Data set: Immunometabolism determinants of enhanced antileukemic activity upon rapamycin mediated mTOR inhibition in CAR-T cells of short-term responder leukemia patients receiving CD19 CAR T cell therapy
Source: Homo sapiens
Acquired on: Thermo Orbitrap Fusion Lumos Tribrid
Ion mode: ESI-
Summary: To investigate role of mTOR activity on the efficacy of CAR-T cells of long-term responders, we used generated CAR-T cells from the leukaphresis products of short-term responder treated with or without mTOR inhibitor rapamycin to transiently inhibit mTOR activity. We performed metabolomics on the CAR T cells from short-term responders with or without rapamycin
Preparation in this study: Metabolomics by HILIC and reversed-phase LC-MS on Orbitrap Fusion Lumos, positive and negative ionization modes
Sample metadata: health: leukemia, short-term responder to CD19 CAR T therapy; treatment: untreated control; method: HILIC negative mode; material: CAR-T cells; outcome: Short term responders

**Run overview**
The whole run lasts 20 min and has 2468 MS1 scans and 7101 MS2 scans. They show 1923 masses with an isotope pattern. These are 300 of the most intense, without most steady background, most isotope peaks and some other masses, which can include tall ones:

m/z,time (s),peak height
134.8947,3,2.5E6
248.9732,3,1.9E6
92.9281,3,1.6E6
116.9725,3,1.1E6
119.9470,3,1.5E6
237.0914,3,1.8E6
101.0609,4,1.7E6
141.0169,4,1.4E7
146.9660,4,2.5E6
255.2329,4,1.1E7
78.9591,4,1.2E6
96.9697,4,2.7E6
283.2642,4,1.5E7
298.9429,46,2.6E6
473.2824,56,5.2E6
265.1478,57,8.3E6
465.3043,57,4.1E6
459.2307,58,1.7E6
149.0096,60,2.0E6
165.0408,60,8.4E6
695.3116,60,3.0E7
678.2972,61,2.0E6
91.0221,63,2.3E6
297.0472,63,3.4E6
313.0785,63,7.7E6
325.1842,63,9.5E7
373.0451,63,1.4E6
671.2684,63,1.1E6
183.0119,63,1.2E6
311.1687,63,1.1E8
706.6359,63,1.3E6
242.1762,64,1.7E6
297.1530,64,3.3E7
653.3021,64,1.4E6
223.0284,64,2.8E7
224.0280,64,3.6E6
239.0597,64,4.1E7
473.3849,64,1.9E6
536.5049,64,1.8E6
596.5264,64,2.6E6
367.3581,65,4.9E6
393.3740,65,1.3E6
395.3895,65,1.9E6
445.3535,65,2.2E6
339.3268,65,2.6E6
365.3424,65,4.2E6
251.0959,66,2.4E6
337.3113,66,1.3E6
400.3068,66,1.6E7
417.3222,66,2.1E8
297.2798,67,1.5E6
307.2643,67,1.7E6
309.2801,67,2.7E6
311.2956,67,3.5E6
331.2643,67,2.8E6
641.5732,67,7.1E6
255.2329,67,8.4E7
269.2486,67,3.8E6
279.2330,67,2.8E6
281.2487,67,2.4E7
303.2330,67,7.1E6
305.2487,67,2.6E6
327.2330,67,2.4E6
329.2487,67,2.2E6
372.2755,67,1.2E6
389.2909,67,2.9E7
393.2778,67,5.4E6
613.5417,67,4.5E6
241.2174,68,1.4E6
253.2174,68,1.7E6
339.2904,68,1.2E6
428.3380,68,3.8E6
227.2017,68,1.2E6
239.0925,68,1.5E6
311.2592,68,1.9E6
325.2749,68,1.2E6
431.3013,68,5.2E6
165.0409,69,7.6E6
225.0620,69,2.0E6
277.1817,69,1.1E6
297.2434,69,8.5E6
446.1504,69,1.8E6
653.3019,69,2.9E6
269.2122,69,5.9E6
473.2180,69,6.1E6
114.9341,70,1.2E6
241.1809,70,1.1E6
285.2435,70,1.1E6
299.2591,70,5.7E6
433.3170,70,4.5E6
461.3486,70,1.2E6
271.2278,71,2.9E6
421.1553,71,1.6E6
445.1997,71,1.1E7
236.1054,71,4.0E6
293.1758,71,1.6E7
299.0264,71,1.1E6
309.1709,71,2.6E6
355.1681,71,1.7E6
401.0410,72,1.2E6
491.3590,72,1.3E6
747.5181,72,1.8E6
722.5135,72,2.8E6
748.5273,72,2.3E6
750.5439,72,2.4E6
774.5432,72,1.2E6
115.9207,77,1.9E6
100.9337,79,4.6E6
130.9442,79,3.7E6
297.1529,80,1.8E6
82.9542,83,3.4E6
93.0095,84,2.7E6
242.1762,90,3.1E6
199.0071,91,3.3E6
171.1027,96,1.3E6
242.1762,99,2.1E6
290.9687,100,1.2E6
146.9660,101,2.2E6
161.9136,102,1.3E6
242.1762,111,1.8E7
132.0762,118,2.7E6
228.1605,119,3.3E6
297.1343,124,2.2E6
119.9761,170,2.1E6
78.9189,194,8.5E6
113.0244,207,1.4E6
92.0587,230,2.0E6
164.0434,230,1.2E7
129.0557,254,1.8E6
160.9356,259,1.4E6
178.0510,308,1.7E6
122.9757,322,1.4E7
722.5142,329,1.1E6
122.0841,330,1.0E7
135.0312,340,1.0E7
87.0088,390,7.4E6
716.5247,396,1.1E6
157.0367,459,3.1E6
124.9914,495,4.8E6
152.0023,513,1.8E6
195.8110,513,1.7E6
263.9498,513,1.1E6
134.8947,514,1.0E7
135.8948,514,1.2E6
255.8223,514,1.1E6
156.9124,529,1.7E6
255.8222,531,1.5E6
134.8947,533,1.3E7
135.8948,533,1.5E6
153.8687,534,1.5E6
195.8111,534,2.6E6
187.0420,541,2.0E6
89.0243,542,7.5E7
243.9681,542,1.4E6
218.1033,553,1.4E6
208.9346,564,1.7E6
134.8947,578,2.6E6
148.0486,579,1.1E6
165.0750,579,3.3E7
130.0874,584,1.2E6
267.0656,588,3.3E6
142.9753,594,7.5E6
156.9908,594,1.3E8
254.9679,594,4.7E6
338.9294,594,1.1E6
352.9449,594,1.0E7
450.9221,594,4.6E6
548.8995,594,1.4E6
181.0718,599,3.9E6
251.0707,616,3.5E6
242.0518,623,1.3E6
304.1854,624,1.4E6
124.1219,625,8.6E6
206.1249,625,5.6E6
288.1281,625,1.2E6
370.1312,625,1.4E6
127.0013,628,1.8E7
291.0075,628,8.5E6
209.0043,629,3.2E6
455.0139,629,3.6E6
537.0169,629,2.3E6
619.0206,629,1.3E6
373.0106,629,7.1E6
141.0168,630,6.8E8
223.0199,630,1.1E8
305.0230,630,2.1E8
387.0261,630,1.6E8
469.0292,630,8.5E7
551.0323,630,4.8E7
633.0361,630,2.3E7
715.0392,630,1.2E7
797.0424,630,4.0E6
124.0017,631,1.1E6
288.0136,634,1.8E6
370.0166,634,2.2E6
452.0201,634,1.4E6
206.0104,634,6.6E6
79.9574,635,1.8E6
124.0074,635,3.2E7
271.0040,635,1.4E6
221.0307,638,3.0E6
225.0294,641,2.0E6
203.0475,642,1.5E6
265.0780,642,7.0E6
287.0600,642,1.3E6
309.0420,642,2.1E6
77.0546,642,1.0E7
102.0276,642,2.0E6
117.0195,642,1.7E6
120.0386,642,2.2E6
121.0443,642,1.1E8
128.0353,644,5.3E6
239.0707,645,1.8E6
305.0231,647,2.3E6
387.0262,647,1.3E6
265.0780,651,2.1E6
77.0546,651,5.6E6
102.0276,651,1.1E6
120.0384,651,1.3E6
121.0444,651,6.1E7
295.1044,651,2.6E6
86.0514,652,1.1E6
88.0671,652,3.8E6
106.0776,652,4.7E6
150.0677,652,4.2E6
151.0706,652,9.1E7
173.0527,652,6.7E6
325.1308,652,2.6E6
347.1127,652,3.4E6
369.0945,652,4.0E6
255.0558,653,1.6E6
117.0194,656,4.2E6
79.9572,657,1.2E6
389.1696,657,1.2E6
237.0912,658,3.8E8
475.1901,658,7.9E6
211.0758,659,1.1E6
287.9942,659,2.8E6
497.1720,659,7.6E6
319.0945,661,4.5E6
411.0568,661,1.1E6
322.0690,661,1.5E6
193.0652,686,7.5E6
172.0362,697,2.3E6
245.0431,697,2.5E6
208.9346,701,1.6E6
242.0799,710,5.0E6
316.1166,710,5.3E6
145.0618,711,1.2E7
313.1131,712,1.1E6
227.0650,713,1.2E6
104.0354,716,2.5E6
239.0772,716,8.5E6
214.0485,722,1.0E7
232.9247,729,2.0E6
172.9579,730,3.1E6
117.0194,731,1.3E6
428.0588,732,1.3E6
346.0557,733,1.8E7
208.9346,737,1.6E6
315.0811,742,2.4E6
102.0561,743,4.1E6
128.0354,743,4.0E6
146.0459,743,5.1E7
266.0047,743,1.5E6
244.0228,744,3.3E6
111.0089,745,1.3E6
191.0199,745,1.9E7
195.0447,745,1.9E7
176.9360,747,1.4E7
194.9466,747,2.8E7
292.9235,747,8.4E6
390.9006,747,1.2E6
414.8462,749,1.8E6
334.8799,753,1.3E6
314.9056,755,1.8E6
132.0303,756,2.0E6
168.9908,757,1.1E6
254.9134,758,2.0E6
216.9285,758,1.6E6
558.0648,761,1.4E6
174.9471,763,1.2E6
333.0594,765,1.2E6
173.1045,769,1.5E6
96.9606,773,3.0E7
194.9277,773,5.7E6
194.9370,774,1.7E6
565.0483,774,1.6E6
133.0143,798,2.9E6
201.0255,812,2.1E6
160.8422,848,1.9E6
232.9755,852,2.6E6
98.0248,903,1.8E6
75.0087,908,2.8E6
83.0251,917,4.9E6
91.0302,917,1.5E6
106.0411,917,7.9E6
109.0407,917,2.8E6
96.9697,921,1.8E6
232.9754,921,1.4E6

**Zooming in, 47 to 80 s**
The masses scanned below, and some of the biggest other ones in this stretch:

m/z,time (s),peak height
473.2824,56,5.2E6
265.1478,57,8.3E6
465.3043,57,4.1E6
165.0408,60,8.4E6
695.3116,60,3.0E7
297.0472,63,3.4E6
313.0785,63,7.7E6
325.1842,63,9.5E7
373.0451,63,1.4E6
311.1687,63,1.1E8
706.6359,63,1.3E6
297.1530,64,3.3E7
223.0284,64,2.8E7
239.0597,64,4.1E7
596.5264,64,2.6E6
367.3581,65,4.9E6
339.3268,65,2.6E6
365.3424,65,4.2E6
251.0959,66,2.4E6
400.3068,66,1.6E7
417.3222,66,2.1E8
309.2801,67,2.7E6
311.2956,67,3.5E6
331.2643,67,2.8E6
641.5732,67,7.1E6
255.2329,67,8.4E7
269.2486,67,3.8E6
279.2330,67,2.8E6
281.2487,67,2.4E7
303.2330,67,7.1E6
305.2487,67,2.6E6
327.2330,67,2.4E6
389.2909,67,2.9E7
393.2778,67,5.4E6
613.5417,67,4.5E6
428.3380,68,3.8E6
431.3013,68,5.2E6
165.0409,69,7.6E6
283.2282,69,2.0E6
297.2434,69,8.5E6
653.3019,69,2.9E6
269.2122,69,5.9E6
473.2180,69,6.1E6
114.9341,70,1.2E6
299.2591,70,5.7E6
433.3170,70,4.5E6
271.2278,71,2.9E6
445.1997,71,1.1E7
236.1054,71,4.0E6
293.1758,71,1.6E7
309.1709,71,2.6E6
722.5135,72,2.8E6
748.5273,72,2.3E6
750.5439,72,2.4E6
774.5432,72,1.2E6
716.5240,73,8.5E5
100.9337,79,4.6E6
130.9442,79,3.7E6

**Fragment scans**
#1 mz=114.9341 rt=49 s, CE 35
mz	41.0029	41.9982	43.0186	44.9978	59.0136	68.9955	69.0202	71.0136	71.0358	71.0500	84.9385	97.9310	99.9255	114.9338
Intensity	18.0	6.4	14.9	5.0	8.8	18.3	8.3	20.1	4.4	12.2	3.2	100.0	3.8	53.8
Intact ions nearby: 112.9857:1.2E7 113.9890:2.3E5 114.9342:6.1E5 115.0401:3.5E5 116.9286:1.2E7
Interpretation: No formula scored well. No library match. The spectrum may be mixed.

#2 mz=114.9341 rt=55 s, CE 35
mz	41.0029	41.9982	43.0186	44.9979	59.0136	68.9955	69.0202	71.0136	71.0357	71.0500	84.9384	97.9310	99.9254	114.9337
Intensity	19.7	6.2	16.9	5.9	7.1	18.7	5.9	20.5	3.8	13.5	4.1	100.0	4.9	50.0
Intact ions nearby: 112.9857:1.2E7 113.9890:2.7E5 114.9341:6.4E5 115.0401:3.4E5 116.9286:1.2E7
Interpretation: No formula scored well. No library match. The spectrum may be mixed.

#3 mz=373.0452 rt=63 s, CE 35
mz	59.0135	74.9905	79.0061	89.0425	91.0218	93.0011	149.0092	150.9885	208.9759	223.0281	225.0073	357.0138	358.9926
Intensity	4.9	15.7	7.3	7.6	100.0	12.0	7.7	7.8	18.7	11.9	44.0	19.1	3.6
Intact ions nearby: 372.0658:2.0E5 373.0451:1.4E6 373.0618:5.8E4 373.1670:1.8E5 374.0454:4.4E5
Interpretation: Formula candidates: C15H18ClN2O3S2- 0.36. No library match.

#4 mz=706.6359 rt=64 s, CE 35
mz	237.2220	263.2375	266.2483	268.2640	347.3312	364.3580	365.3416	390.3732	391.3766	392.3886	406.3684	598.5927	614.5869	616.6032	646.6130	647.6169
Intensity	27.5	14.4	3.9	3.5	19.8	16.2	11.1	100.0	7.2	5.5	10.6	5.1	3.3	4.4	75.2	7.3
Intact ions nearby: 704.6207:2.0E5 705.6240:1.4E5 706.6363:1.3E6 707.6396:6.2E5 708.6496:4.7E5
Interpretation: Tentatively the lipid Cer 42:2;O2 (C42H81NO3, [M+CH3COO]-). (p = 0.58).
Fragment ions: 237.2220 C16H29O- | 263.2375 C18H31O- | 347.3312 C24H43O- | 364.3580 C24H46NO- | 365.3416 C24H45O2- | 390.3732 C26H48NO- | 392.3886 C26H50NO- | 406.3684 C26H48NO2- | 598.5927 C41H76NO- | 616.6032 C41H78NO2- loss of C3H6O3 | 646.6130 C42H80NO3- loss of C2H4O2

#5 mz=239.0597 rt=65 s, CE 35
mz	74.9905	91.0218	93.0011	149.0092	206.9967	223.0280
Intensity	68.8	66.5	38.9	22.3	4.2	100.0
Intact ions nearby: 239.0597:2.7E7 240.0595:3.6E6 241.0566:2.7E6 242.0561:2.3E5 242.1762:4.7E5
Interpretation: C8H15O6S- fits the precursor's mass; [M-H]- of C8H16O6S. Structure not assigned.
Fragment ions: 74.9905 C2H3OS- | 91.0218 C3H7OS- | 93.0011 C2H5O2S- | 149.0092 C4H5O6- loss of C4H10S | 223.0280 C7H11O6S- loss of CH4

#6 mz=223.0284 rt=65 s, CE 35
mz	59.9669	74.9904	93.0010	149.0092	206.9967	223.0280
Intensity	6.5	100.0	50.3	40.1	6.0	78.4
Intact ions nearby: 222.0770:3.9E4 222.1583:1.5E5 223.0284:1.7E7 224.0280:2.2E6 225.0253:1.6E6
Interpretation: Appears at about the same time as scan 5, whose fragments include this mass, so it may be a piece formed before the scan. Without that clue: Level 4: C7H11O6S-.
Fragment ions: 74.9904 C2H3OS- | 93.0010 C2H5O2S- | 149.0092 C4H5O6- loss of C3H6S | 206.9967 C6H7O6S- loss of CH4 | 223.0280 C7H11O6S- precursor

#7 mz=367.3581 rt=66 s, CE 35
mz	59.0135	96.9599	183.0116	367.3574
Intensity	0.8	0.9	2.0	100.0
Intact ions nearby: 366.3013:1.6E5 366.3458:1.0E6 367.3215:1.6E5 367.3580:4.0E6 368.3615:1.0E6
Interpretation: Tentative composition C24H47O2-.

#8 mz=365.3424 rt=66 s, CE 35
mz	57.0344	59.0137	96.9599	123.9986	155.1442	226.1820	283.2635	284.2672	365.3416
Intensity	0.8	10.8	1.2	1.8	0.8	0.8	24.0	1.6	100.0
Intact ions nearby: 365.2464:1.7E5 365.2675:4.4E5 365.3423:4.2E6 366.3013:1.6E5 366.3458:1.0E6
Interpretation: C24H45O2-; most likely C24H46O2 as [M-H]-. No structure assigned. (p = 0.97).
Fragment ions: 59.0137 C2H3O2- | 283.2635 C18H35O2- loss of C6H10 | 365.3416 C24H45O2- precursor

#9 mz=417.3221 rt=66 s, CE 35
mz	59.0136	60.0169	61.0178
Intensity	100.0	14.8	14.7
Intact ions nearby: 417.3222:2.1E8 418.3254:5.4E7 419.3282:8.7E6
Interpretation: The ion is C23H45O6-. (p = 0.97).
Fragment ions: 59.0136 C2H3O2-

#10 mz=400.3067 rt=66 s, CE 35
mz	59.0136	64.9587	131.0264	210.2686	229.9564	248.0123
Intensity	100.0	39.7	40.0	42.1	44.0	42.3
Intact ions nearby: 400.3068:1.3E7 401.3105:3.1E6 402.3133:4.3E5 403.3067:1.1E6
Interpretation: Tentative composition C22H42NO5-. Much of the strong signal is not assigned to this ion.

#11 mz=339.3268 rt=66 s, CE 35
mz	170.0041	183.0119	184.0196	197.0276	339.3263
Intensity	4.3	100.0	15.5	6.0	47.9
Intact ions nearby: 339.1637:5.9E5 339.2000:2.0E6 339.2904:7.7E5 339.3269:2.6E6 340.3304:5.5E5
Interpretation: Tentative composition C22H43O2-. The spectrum may be mixed.

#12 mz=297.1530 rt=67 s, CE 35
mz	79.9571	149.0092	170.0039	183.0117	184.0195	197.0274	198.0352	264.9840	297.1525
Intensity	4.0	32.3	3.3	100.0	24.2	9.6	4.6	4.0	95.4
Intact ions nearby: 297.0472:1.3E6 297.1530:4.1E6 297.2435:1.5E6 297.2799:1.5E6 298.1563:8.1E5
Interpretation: C16H25O3S-; most likely C16H26O3S as [M-H]-. No structure assigned. (p = 0.99). Class: Benzene and substituted derivatives.
Fragment ions: 183.0117 C8H7O3S- | 184.0195 C8H8O3S-• | 197.0274 C9H9O3S- | 297.1525 C16H25O3S- precursor

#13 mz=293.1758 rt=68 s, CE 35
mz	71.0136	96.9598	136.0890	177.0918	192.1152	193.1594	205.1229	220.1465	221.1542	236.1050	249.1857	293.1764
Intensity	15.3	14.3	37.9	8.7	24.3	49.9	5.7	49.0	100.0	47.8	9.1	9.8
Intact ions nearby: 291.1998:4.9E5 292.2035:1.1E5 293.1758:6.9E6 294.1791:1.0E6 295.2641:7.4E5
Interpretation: [M-H]- of C17H26O4; probably CC(C)(C)C1=CC(O)(CCC(=O)O)C=C(C(C)(C)C)C1=O or a near isomer. (p = 0.83). Class: Prenol lipids.
Ranked candidates for C17H26O4 [M-H]-: CC(C)(C)C1=CC(O)(CCC(=O)O)C=C(C(C)(C)C)C1=O (0.45) | something else (0.55)
Fragment ions: 71.0136 C3H3O2- | 136.0890 C9H12O-• | 177.0918 C11H13O2- | 192.1152 C12H16O2-• | 193.1594 C13H21O- | 205.1229 C13H17O2- loss of C4H8O2 | 220.1465 C14H20O2-• | 221.1542 C14H21O2- loss of C3H4O2 | 236.1050 C13H16O4-• | 249.1857 C16H25O2- loss of CO2 | 293.1764 C17H25O4- precursor

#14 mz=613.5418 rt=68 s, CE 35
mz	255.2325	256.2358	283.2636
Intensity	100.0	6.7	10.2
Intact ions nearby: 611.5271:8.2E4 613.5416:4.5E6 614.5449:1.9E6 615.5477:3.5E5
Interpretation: The ion is C37H73O6-. (p = 0.97).
Fragment ions: 255.2325 C16H31O2- | 283.2636 C18H35O2-

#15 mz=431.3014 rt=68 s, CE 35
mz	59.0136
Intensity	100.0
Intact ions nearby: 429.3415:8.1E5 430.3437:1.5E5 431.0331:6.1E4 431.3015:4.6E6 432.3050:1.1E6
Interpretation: The ion is C23H43O7-. (p = 0.98). Class: Fatty Acyls.
Fragment ions: 59.0136 C2H3O2-

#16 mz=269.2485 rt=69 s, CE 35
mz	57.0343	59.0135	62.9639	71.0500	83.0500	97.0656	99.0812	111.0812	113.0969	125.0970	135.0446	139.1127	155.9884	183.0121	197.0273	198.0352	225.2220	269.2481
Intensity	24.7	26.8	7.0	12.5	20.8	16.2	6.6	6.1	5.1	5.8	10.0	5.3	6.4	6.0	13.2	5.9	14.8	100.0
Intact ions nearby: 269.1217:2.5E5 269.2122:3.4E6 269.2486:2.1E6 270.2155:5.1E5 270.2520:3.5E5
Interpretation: C17H33O2-; most likely C17H34O2 as [M-H]-. No structure assigned. (p = 0.96).
Fragment ions: 57.0343 C3H5O- | 59.0135 C2H3O2- | 71.0500 C4H7O- | 83.0500 C5H7O- | 97.0656 C6H9O- | 99.0812 C6H11O- | 111.0812 C7H11O- | 113.0969 C7H13O- | 125.0970 C8H13O- | 139.1127 C9H15O- | 225.2220 C15H29O- loss of C2H4O | 269.2481 C17H33O2- precursor

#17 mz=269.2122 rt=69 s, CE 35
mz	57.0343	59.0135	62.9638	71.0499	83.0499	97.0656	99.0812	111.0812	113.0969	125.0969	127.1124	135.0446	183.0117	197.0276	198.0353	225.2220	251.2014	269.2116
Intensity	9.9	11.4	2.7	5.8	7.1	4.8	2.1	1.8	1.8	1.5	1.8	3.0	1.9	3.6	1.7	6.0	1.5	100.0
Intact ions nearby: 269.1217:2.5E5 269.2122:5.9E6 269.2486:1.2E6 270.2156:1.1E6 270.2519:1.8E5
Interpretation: C16H29O3-; most likely C16H30O3 as [M-H]-. No structure assigned. (p = 0.96). Class: Fatty Acyls.
Fragment ions: 57.0343 C3H5O- | 59.0135 C2H3O2- | 71.0499 C4H7O- | 83.0499 C5H7O- | 97.0656 C6H9O- | 99.0812 C6H11O- | 111.0812 C7H11O- | 113.0969 C7H13O- | 125.0969 C8H13O- | 127.1124 C8H15O- | 225.2220 C15H29O- loss of CO2 | 251.2014 C16H27O2- loss of H2O | 269.2116 C16H29O3- precursor

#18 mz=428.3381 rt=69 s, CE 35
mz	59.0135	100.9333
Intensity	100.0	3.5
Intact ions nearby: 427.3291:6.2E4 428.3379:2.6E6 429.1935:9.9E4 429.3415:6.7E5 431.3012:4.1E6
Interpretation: Tentative composition C24H46NO5-. (p = 0.83).
Fragment ions: 59.0135 C2H3O2-

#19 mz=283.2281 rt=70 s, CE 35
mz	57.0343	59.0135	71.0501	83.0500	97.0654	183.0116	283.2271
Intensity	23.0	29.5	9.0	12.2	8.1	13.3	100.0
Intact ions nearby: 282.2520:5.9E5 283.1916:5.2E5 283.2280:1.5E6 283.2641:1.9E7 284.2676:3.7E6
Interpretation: The ion is C17H31O3-. (p = 0.94).
Fragment ions: 57.0343 C3H5O- | 59.0135 C2H3O2- | 71.0501 C4H7O- | 83.0500 C5H7O- | 97.0654 C6H9O- | 283.2271 C17H31O3- precursor

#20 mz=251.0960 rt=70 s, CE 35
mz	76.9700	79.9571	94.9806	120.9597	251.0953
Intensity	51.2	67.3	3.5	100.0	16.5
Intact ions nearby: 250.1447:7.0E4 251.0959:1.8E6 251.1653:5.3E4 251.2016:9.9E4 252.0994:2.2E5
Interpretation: C10H19O5S-; most likely C10H20O5S as [M-H]-. No structure assigned. (p = 1.00). Class: Organic sulfonic acids and derivatives.
Ranked candidates for C10H20O5S [M-H]-: 2-octoxy-2-oxoethanesulfonic acid, CCCCCCCCOC(=O)CS(=O)(=O)O (0.47) | 2-(6-methylheptoxy)-2-oxoethanesulfonic acid, CC(C)CCCCCOC(=O)CS(=O)(=O)O (0.06) | CCCCC(CC)COC(=O)CS(=O)(=O)O (in silico) (0.05) | something else (0.42)
Fragment ions: 76.9700 CHO2S- | 120.9597 C2HO4S- | 251.0953 C10H19O5S- precursor

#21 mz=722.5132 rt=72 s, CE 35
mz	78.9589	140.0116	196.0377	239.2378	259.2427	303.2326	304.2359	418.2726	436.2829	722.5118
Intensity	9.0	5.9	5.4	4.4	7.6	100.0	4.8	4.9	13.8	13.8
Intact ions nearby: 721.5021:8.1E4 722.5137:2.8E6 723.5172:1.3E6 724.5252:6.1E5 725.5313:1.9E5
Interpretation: C41H73NO7P-; most likely C41H74NO7P as [M-H]-. No structure assigned. (p = 1.00).
Fragment ions: 78.9589 O3P- | 140.0116 C2H7NO4P- | 196.0377 C5H11NO5P- | 239.2378 C16H31O- | 259.2427 C19H31- | 303.2326 C20H31O2- | 418.2726 C21H41NO5P- | 436.2829 C21H43NO6P- | 722.5118 C41H73NO7P- precursor

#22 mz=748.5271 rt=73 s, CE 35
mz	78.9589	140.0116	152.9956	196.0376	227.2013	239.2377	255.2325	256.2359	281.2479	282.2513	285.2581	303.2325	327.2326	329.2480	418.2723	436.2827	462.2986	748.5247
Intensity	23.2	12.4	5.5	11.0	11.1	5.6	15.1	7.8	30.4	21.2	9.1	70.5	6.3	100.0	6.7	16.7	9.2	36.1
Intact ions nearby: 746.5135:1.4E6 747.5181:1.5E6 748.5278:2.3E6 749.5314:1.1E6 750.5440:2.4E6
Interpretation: C43H75NO7P-; most likely C43H76NO7P as [M-H]-. No structure assigned. (p = 0.97). Class: Glycerophospholipids.
Fragment ions: 78.9589 O3P- | 140.0116 C2H7NO4P- | 152.9956 C3H6O5P- | 196.0376 C5H11NO5P- | 227.2013 C14H27O2- | 239.2377 C16H31O- | 255.2325 C16H31O2- | 281.2479 C18H33O2- | 285.2581 C21H33- | 303.2325 C20H31O2- | 327.2326 C22H31O2- | 329.2480 C22H33O2- | 418.2723 C21H41NO5P- | 436.2827 C21H43NO6P- | 462.2986 C23H45NO6P- | 748.5247 C43H75NO7P- precursor

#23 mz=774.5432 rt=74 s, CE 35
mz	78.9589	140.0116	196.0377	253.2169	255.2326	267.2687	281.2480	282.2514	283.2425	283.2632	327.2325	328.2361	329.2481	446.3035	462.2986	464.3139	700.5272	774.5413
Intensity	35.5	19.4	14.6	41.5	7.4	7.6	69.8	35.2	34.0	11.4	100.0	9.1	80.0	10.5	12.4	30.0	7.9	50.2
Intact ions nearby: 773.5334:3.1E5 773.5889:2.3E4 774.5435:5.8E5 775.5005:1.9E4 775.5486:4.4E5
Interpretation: C45H77NO7P-; most likely C45H78NO7P as [M-H]-. No structure assigned. (p = 0.89).
Fragment ions: 78.9589 O3P- | 140.0116 C2H7NO4P- | 196.0377 C5H11NO5P- | 253.2169 C16H29O2- | 255.2326 C16H31O2- | 267.2687 C18H35O- | 281.2480 C18H33O2- | 283.2425 C21H31- | 283.2632 C18H35O2- | 327.2325 C22H31O2- | 329.2481 C22H33O2- | 446.3035 C23H45NO5P- | 462.2986 C23H45NO6P- | 464.3139 C23H47NO6P- | 774.5413 C45H77NO7P- precursor

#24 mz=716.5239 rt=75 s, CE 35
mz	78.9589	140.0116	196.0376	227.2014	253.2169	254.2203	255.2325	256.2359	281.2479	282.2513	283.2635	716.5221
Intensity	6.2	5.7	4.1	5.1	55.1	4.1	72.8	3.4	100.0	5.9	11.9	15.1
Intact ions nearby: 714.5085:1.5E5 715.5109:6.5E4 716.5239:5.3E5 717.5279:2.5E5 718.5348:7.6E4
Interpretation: The fragments point to phosphatidylethanolamine: PE 16:0_18:1, C39H76NO8P, [M-H]-. Chain lengths come from the fragments; sn-positions and double-bond positions are open.
Fragment ions: 78.9589 O3P- | 140.0116 C2H7NO4P- | 196.0376 C5H11NO5P- | 227.2014 C14H27O2- | 253.2169 C16H29O2- | 255.2325 C16H31O2- | 281.2479 C18H33O2- | 283.2635 C18H35O2- | 716.5221 C39H75NO8P- precursor

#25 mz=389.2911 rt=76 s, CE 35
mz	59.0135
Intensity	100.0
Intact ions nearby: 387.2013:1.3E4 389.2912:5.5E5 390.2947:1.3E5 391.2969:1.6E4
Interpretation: The ion is C21H41O6-. (p = 0.96).
Fragment ions: 59.0135 C2H3O2-

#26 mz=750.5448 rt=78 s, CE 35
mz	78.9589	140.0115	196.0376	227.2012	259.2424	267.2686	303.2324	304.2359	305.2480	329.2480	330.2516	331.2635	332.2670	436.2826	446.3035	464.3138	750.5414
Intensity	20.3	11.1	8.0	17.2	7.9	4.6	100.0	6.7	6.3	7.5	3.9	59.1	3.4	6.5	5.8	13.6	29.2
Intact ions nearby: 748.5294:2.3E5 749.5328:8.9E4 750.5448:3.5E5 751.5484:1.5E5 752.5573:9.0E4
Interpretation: C43H77NO7P-; most likely C43H78NO7P as [M-H]-. No structure assigned. (p = 0.93). Class: Glycerophospholipids.
Fragment ions: 78.9589 O3P- | 140.0115 C2H7NO4P- | 196.0376 C5H11NO5P- | 227.2012 C14H27O2- | 259.2424 C19H31- | 267.2686 C18H35O- | 303.2324 C20H31O2- | 305.2480 C20H33O2- | 329.2480 C22H33O2- | 331.2635 C22H35O2- | 436.2826 C21H43NO6P- | 446.3035 C23H45NO5P- | 464.3138 C23H47NO6P- | 750.5414 C43H77NO7P- precursor

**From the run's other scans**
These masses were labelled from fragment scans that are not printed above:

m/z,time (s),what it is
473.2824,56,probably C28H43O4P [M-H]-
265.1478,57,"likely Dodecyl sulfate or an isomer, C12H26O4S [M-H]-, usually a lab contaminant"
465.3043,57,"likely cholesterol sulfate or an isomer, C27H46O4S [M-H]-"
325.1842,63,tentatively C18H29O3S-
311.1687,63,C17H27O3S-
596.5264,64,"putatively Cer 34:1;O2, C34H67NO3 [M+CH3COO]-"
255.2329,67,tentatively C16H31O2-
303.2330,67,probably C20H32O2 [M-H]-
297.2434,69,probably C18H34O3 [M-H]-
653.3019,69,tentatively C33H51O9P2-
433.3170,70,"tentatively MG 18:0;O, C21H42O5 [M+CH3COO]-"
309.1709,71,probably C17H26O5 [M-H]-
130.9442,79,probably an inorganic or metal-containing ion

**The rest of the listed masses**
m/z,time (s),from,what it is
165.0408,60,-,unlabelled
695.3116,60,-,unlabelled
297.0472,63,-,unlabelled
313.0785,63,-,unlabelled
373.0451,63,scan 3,unlabelled
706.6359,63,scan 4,"tentatively Cer 42:2;O2, C42H81NO3 [M+CH3COO]-"
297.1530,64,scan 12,probably C16H26O3S [M-H]-
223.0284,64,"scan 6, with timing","C7H11O6S-, probably an in-source fragment of the molecule that gives 239.0597 (C8H16O6S)"
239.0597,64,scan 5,probably C8H16O6S [M-H]-
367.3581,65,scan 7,tentatively C24H47O2-
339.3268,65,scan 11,tentatively C22H43O2- (the spectrum may be mixed)
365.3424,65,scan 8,probably C24H46O2 [M-H]-
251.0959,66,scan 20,probably C10H20O5S [M-H]-
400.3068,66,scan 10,tentatively C22H42NO5- (the spectrum may be mixed)
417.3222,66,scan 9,C23H45O6-
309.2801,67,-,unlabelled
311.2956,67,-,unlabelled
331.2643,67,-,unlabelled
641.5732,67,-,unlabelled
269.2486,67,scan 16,probably C17H34O2 [M-H]-
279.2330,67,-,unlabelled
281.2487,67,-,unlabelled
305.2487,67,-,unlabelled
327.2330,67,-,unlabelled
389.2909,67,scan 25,C21H41O6-
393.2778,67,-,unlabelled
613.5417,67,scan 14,C37H73O6-
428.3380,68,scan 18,tentatively C24H46NO5-
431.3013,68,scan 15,C23H43O7-
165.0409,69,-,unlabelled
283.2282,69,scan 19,C17H31O3-
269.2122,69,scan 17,probably C16H30O3 [M-H]-
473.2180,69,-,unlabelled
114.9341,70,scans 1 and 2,unlabelled
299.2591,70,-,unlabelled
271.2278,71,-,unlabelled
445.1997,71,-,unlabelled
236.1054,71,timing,"probably an in-source fragment of the molecule that gives 293.1758 (likely CC(C)(C)C1=CC(O)(CCC(=O)O)C=C(C(C)(C)C)C1=O or an isomer), usually a lab contaminant"
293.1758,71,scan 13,"likely CC(C)(C)C1=CC(O)(CCC(=O)O)C=C(C(C)(C)C)C1=O or an isomer, C17H26O4 [M-H]-, usually a lab contaminant"
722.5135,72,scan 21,probably C41H74NO7P [M-H]-
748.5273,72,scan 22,probably C43H76NO7P [M-H]-
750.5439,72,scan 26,probably C43H78NO7P [M-H]-
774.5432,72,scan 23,probably C45H78NO7P [M-H]-
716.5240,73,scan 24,"PE 16:0_18:1, C39H76NO8P [M-H]-"
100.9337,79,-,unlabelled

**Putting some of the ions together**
- At 64 s, 2 masses probably come from one molecule, C8H16O6S: 239.0597 [M-H]- and 223.0284 fragment.
- At 71 s, 2 masses probably come from one molecule, likely CC(C)(C)C1=CC(O)(CCC(=O)O)C=C(C(C)(C)C)C1=O or an isomer (C17H26O4), usually a lab contaminant: 293.1758 [M-H]- and 236.1054 fragment.